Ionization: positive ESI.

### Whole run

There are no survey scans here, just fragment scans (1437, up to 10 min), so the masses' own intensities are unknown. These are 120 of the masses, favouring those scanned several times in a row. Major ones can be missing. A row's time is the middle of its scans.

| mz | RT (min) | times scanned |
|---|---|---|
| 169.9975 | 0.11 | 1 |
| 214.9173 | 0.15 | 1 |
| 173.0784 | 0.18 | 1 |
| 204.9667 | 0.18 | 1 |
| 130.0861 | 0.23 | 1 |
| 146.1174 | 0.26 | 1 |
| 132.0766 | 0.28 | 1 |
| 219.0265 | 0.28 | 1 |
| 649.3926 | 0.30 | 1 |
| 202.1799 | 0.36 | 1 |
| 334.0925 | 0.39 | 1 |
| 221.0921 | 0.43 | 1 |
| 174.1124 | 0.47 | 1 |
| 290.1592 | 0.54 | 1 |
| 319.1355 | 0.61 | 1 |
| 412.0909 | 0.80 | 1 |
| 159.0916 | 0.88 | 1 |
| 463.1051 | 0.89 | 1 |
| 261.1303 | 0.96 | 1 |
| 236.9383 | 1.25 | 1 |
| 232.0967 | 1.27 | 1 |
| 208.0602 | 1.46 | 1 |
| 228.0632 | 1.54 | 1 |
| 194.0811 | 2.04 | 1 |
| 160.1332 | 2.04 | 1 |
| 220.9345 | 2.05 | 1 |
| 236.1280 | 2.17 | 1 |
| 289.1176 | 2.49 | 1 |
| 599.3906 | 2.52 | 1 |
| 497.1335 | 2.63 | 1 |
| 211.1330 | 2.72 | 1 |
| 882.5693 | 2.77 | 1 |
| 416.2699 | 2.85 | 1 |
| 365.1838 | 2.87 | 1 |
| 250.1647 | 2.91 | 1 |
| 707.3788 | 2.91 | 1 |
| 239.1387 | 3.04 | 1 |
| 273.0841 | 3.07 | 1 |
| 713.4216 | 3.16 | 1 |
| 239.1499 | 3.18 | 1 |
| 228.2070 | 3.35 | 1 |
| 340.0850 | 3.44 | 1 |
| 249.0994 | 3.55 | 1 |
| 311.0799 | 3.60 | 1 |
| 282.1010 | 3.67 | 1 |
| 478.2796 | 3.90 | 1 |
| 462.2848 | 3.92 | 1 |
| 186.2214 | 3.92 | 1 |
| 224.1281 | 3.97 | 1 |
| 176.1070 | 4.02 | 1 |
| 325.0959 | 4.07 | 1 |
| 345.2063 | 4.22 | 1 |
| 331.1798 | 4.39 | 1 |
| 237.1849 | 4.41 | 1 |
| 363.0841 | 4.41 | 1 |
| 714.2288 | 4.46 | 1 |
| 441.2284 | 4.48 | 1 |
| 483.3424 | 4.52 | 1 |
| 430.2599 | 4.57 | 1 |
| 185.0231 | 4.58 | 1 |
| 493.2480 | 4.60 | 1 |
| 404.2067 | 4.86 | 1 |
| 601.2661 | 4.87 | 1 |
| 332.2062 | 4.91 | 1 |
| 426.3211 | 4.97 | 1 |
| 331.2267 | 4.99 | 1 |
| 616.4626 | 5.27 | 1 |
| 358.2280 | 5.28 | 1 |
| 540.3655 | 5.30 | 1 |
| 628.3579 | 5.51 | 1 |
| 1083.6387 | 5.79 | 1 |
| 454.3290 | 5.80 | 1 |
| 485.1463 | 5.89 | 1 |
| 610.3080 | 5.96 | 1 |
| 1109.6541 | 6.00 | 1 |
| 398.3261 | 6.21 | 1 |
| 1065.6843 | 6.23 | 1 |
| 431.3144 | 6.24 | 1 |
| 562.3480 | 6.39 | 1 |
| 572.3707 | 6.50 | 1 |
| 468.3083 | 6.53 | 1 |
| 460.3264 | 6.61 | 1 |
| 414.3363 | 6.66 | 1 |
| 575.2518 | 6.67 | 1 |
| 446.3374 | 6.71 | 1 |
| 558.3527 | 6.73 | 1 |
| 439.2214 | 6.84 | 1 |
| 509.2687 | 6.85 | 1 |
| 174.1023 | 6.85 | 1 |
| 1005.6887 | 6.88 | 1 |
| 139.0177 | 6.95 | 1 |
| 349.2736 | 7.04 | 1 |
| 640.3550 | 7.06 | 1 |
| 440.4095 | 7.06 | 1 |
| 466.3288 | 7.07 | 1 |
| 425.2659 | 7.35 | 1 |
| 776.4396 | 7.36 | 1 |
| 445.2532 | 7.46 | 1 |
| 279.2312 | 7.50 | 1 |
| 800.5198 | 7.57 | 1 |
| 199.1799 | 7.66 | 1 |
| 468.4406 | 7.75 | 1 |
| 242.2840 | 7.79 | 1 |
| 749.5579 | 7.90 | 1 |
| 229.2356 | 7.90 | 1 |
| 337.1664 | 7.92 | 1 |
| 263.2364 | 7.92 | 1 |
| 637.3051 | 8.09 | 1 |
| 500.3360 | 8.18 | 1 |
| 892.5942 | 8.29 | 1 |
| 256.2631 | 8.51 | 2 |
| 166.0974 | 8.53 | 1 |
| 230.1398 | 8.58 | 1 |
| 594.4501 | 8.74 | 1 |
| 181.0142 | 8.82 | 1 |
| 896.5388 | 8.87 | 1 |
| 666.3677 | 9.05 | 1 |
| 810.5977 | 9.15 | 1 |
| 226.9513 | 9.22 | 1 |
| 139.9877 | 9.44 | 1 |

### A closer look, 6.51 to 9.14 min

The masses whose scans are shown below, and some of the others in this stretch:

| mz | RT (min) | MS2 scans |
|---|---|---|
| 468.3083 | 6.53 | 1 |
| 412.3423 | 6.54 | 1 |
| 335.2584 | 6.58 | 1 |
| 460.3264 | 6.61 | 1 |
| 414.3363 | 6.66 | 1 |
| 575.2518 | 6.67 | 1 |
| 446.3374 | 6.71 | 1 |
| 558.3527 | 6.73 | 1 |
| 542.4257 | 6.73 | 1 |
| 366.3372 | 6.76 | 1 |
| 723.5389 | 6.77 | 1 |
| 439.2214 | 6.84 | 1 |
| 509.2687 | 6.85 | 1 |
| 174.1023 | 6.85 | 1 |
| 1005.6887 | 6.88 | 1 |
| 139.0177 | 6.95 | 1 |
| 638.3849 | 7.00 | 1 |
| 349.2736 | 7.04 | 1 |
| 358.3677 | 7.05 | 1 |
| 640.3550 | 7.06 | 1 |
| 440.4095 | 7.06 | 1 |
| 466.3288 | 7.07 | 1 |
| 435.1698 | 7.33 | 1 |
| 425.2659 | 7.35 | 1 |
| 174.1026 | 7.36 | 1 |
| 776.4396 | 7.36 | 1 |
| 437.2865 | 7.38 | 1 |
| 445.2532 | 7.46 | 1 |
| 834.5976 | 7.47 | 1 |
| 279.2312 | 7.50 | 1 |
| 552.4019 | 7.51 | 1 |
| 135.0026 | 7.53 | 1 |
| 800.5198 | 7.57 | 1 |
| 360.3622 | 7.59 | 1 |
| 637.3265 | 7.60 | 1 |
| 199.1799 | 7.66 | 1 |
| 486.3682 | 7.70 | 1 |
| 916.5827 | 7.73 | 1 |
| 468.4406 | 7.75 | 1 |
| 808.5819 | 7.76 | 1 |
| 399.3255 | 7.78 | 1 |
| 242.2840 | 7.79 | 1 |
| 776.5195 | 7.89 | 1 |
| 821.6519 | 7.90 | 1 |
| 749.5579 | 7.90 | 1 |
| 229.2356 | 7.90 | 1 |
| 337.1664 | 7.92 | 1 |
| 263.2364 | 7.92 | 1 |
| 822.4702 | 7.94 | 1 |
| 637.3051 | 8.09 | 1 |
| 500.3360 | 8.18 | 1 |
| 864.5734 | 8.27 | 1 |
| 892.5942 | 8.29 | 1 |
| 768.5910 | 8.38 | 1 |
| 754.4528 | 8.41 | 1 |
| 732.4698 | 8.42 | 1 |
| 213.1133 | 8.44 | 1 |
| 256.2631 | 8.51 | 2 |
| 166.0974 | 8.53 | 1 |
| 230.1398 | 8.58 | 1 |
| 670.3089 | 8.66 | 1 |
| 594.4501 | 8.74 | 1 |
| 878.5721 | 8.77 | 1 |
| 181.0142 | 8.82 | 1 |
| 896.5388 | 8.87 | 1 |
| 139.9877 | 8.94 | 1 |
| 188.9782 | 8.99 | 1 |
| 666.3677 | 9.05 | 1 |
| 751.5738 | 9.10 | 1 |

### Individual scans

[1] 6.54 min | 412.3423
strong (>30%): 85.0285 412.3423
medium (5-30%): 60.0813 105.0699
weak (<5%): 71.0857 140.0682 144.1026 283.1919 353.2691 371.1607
Fragments are those of a acylcarnitine. Mass fits CAR 17:1, C24H45NO4, as [M+H]+. Double-bond position and branching are not determined.
Peak assignments: 412.3423 C24H46NO4+ (precursor); 105.0699 C8H9+; 85.0285 C4H5O2+; 60.0813 C3H10N+

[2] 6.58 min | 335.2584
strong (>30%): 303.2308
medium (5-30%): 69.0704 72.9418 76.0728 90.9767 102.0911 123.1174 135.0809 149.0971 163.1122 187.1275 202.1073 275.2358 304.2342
Tentative composition C21H35O3+.
Peak assignments: 303.2308 C20H31O2+ loss of CH4O; 275.2358 C19H31O+ loss of C2H4O2; 163.1122 C11H15O+; 135.0809 C9H11O+; 123.1174 C9H15+; 69.0704 C5H9+

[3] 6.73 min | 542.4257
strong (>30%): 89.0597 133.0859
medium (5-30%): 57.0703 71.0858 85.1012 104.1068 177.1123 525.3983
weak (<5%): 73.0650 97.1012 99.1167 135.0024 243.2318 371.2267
The ion is C27H60NO9+. Likely class: Organooxygen compounds.
Peak assignments: 525.3983 C27H57O9+ loss of NH3; 177.1123 C8H17O4+; 133.0859 C6H13O3+; 89.0597 C4H9O2+; 85.1012 C6H13+; 71.0858 C5H11+; 57.0703 C4H9+

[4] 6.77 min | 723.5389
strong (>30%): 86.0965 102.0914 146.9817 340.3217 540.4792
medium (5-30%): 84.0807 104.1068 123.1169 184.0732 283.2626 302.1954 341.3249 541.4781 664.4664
Likely formula C39H77N2O6P ([M+Na]+, ion C39H77N2NaO6P+). Likely class: Sphingolipids.
Peak assignments: 664.4664 C36H68NNaO6P+ loss of C3H9N; 340.3217 C21H42NO2+; 283.2626 C18H35O2+; 146.9817 C2H5NaO4P+; 123.1169 C9H15+; 104.1068 C5H14NO+; 102.0914 C5H12NO+; 86.0965 C5H12N+; 84.0807 C5H10N+

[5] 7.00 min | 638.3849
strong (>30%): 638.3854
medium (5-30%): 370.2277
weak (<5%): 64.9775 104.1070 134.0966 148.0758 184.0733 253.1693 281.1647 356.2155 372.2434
Low-mass fragments fit 134.0966 C9H12N+, 104.1070 C5H14NO+.

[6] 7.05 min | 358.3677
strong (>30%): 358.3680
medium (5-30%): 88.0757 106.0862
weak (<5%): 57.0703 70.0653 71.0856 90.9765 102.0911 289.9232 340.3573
The ion is C22H48NO2+.
Peak assignments: 358.3680 C22H48NO2+ (precursor); 340.3573 C22H46NO+ loss of H2O; 71.0856 C5H11+; 57.0703 C4H9+

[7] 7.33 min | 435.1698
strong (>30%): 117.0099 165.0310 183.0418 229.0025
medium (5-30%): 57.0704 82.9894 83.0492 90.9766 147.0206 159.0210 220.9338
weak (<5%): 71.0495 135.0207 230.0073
Likely formula C19H32O7P2 ([M+H]+, ion C19H33O7P2+).
Peak assignments: 229.0025 C5H11O6P2+; 165.0310 C5H10O4P+; 159.0210 C6H8O3P+; 147.0206 C5H8O3P+; 135.0207 C4H8O3P+; 83.0492 C5H7O+; 82.9894 H4O3P+; 57.0704 C4H9+
Ranked candidates for C19H32O7P2 [M+H]+: CC(C)(C)c1ccc(OP2OCC(CO)(COP(O)O)CO2)c(C(C)(C)C)c1 (in silico) 0.20; none of these 0.80

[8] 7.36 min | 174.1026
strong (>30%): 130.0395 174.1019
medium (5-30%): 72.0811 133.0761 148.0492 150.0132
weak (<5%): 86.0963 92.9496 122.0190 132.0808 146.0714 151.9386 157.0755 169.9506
The ion is C10H12N3+.
Peak assignments: 174.1019 C10H12N3+ (precursor); 157.0755 C10H9N2+ loss of NH3; 146.0714 C8H8N3+ loss of C2H4; 133.0761 C8H9N2+ loss of C2H3N; 132.0808 C9H10N+ loss of CH2N2; 130.0395 C7H4N3+ loss of C3H8

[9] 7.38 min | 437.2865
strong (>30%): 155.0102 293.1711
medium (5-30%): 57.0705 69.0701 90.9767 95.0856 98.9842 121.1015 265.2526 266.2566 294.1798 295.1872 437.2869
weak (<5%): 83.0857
Tentative composition C21H43NO6P+. The selected precursor is its M+1 isotope peak.

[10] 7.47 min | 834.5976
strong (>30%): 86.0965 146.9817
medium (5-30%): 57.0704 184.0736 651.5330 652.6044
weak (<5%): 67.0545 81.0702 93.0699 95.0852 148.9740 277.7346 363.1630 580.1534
Tentative composition C46H86NNaO8P+.
Peak assignments: 146.9817 C2H5NaO4P+; 86.0965 C5H12N+; 57.0704 C4H9+

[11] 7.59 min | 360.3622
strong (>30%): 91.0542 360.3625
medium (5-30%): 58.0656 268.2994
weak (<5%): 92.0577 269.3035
The ion is C25H46N+.
Peak assignments: 360.3625 C25H46N+ (precursor); 268.2994 C18H38N+ loss of C7H8; 91.0542 C7H7+; 58.0656 C3H8N+

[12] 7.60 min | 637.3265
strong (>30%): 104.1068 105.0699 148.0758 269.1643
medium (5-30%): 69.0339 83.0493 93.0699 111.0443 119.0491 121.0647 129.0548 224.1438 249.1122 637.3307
Low-mass fragments fit 129.0548 C6H9O3+, 121.0647 C8H9O+, 111.0443 C6H7O2+, 105.0699 C8H9+, 104.1068 C5H14NO+, 93.0699 C7H9+, 83.0493 C5H7O+, 69.0339 C4H5O+. Candidate ion formulas, none certain: C31H49N4O8S+ 0.12; C39H45N2O6+ 0.10.

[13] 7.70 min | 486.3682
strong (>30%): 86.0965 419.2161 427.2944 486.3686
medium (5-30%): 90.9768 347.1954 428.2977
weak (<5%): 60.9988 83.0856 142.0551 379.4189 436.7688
The ion is C25H54NNaO4P+. This ion alone may not settle the call.
Peak assignments: 486.3686 C25H54NNaO4P+ (precursor); 427.2944 C22H45NaO4P+ loss of C3H9N; 86.0965 C5H12N+

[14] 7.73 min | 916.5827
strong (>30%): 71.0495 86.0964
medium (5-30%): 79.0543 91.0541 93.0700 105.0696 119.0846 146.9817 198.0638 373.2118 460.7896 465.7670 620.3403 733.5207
Low-mass fragments fit 105.0696 C8H9+, 93.0700 C7H9+, 91.0541 C7H7+, 86.0964 C5H12N+, 79.0543 C6H7+, 71.0495 C4H7O+.

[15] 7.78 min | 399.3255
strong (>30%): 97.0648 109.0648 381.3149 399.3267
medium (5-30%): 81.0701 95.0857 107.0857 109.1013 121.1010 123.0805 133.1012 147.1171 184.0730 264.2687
Likely formula C27H42O2 ([M+H]+, ion C27H43O2+).
Peak assignments: 399.3267 C27H43O2+ (precursor); 381.3149 C27H41O+ loss of H2O; 147.1171 C11H15+; 133.1012 C10H13+; 123.0805 C8H11O+; 121.1010 C9H13+; 109.1013 C8H13+; 109.0648 C7H9O+; 107.0857 C8H11+; 97.0648 C6H9O+; 95.0857 C7H11+; 81.0701 C6H9+
Ranked candidates for C27H42O2 [M+H]+: 3-oxocholest-4-en-26-al, CC(C=O)CCCC(C)C1CCC2C3CCC4=CC(=O)CCC4(C)C3CCC12C 0.17; C=CC(C)(C)C(O)C(C)C1CCC2C3CCC4=CC(=O)CCC4(C)C3CCC12C 0.04; CC(C)CCCC1(C2CCC3C4CCC5=CC(=O)CCC5(C)C4CCC32C)CO1 0.03; none of these 0.76

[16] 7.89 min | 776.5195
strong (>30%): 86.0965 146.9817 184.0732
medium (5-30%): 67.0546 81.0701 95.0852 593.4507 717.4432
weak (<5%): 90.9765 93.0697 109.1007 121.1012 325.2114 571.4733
Likely formula C42H76NO8P ([M+Na]+, ion C42H76NNaO8P+).
Peak assignments: 146.9817 C2H5NaO4P+; 95.0852 C7H11+; 86.0965 C5H12N+; 81.0701 C6H9+; 67.0546 C5H7+

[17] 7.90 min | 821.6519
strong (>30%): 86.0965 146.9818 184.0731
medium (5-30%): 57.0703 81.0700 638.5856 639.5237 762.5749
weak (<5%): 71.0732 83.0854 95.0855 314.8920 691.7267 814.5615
Likely formula C46H91N2O6P ([M+Na]+, ion C46H91N2NaO6P+). Likely class: Sphingolipids.
Peak assignments: 762.5749 C43H82NNaO6P+ loss of C3H9N; 639.5237 C37H72N2O4P+; 146.9818 C2H5NaO4P+; 95.0855 C7H11+; 86.0965 C5H12N+; 81.0700 C6H9+; 57.0703 C4H9+

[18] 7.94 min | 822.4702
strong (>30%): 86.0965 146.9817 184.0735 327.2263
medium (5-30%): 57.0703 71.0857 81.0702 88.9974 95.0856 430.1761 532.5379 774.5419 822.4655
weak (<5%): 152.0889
Low-mass fragments fit 95.0856 C7H11+, 86.0965 C5H12N+, 81.0702 C6H9+, 71.0857 C5H11+, 57.0703 C4H9+.

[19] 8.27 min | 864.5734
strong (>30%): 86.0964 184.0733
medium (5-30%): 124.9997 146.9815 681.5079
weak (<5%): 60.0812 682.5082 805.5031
Tentative composition C46H84NNaO10P+. This ion alone may not settle the call.
Peak assignments: 146.9815 C2H5NaO4P+; 86.0964 C5H12N+

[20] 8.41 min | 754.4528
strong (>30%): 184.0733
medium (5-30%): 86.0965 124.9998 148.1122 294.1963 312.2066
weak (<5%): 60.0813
Low-mass fragments fit 148.1122 C10H14N+, 86.0965 C5H12N+.

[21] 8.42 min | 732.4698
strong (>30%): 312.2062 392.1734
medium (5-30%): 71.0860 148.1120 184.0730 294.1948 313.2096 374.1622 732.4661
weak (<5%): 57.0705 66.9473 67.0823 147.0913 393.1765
Low-mass fragments fit 148.1120 C10H14N+, 71.0860 C5H11+.

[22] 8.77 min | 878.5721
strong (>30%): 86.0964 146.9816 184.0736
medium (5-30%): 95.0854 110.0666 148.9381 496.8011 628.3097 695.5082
Low-mass fragments fit 95.0854 C7H11+, 86.0964 C5H12N+.

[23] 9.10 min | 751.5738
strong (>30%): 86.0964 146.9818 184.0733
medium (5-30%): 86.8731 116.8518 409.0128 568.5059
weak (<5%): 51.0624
Likely the lipid SM 38:5;O2 (C43H79N2O6P, [M+H]+).
Peak assignments: 184.0733 C5H15NO4P+; 86.0964 C5H12N+

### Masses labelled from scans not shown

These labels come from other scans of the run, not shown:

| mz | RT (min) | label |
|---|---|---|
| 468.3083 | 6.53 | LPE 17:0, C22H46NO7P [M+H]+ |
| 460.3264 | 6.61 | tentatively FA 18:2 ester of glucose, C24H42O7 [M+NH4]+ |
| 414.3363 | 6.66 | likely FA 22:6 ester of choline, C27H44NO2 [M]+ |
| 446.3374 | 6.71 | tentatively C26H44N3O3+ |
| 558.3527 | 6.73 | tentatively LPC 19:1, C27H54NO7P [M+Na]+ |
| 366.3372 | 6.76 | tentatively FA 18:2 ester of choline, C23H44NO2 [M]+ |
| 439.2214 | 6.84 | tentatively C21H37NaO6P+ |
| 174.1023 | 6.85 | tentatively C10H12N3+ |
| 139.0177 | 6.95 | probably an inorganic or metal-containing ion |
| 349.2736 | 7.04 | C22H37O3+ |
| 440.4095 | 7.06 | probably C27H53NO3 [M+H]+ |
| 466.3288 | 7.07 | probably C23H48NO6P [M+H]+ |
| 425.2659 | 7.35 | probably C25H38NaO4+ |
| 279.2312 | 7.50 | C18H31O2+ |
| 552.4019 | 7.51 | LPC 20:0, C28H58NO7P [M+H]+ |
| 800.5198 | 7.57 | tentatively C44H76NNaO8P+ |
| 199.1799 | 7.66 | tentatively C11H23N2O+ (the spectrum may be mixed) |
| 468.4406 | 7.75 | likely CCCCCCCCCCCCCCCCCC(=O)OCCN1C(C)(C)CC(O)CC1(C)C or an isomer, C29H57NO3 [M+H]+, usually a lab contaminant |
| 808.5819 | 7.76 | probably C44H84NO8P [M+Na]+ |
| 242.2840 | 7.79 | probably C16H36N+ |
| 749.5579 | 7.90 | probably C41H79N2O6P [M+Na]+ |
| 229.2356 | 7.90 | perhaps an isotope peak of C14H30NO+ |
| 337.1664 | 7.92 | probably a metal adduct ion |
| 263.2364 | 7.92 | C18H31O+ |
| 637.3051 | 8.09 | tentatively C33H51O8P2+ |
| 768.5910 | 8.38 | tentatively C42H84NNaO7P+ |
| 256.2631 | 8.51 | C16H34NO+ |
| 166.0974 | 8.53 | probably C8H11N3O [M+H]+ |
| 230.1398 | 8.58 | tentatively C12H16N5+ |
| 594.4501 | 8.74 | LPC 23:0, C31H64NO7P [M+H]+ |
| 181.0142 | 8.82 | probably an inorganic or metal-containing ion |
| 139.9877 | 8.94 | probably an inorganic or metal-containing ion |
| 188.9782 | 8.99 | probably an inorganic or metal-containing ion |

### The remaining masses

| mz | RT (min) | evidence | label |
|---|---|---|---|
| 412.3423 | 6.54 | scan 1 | CAR 17:1, C24H45NO4 [M+H]+ |
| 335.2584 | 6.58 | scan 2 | tentatively C21H35O3+ |
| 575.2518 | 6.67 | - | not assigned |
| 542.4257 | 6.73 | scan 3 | C27H60NO9+ |
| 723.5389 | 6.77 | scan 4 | probably C39H77N2O6P [M+Na]+ |
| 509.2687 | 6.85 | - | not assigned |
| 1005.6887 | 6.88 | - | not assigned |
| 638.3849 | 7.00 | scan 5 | not assigned |
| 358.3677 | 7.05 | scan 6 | C22H48NO2+ |
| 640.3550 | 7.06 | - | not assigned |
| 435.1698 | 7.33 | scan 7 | probably C19H32O7P2 [M+H]+ |
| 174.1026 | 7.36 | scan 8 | C10H12N3+ |
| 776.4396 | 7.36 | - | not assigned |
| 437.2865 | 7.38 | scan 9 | perhaps an isotope peak of C21H43NO6P+ |
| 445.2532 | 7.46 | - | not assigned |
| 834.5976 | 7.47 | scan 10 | tentatively C46H86NNaO8P+ |
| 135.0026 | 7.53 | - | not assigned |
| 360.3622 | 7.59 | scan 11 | C25H46N+ |
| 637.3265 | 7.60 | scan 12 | not assigned |
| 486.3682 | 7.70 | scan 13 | probably C25H54NNaO4P+ |
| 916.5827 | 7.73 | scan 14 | not assigned |
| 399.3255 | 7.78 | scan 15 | probably C27H42O2 [M+H]+ |
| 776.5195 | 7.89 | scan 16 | probably C42H76NO8P [M+Na]+ |
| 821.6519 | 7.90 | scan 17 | probably C46H91N2O6P [M+Na]+ |
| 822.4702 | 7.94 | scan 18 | not assigned |
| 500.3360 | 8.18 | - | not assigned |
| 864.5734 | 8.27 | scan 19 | tentatively C46H84NNaO10P+ |
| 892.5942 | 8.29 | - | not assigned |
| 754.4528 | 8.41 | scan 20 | not assigned |
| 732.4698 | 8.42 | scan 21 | not assigned |
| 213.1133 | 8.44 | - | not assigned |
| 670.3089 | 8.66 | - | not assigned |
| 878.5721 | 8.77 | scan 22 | not assigned |
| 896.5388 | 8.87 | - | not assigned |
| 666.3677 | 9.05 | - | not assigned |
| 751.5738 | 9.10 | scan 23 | likely SM 38:5;O2, C43H79N2O6P [M+H]+ |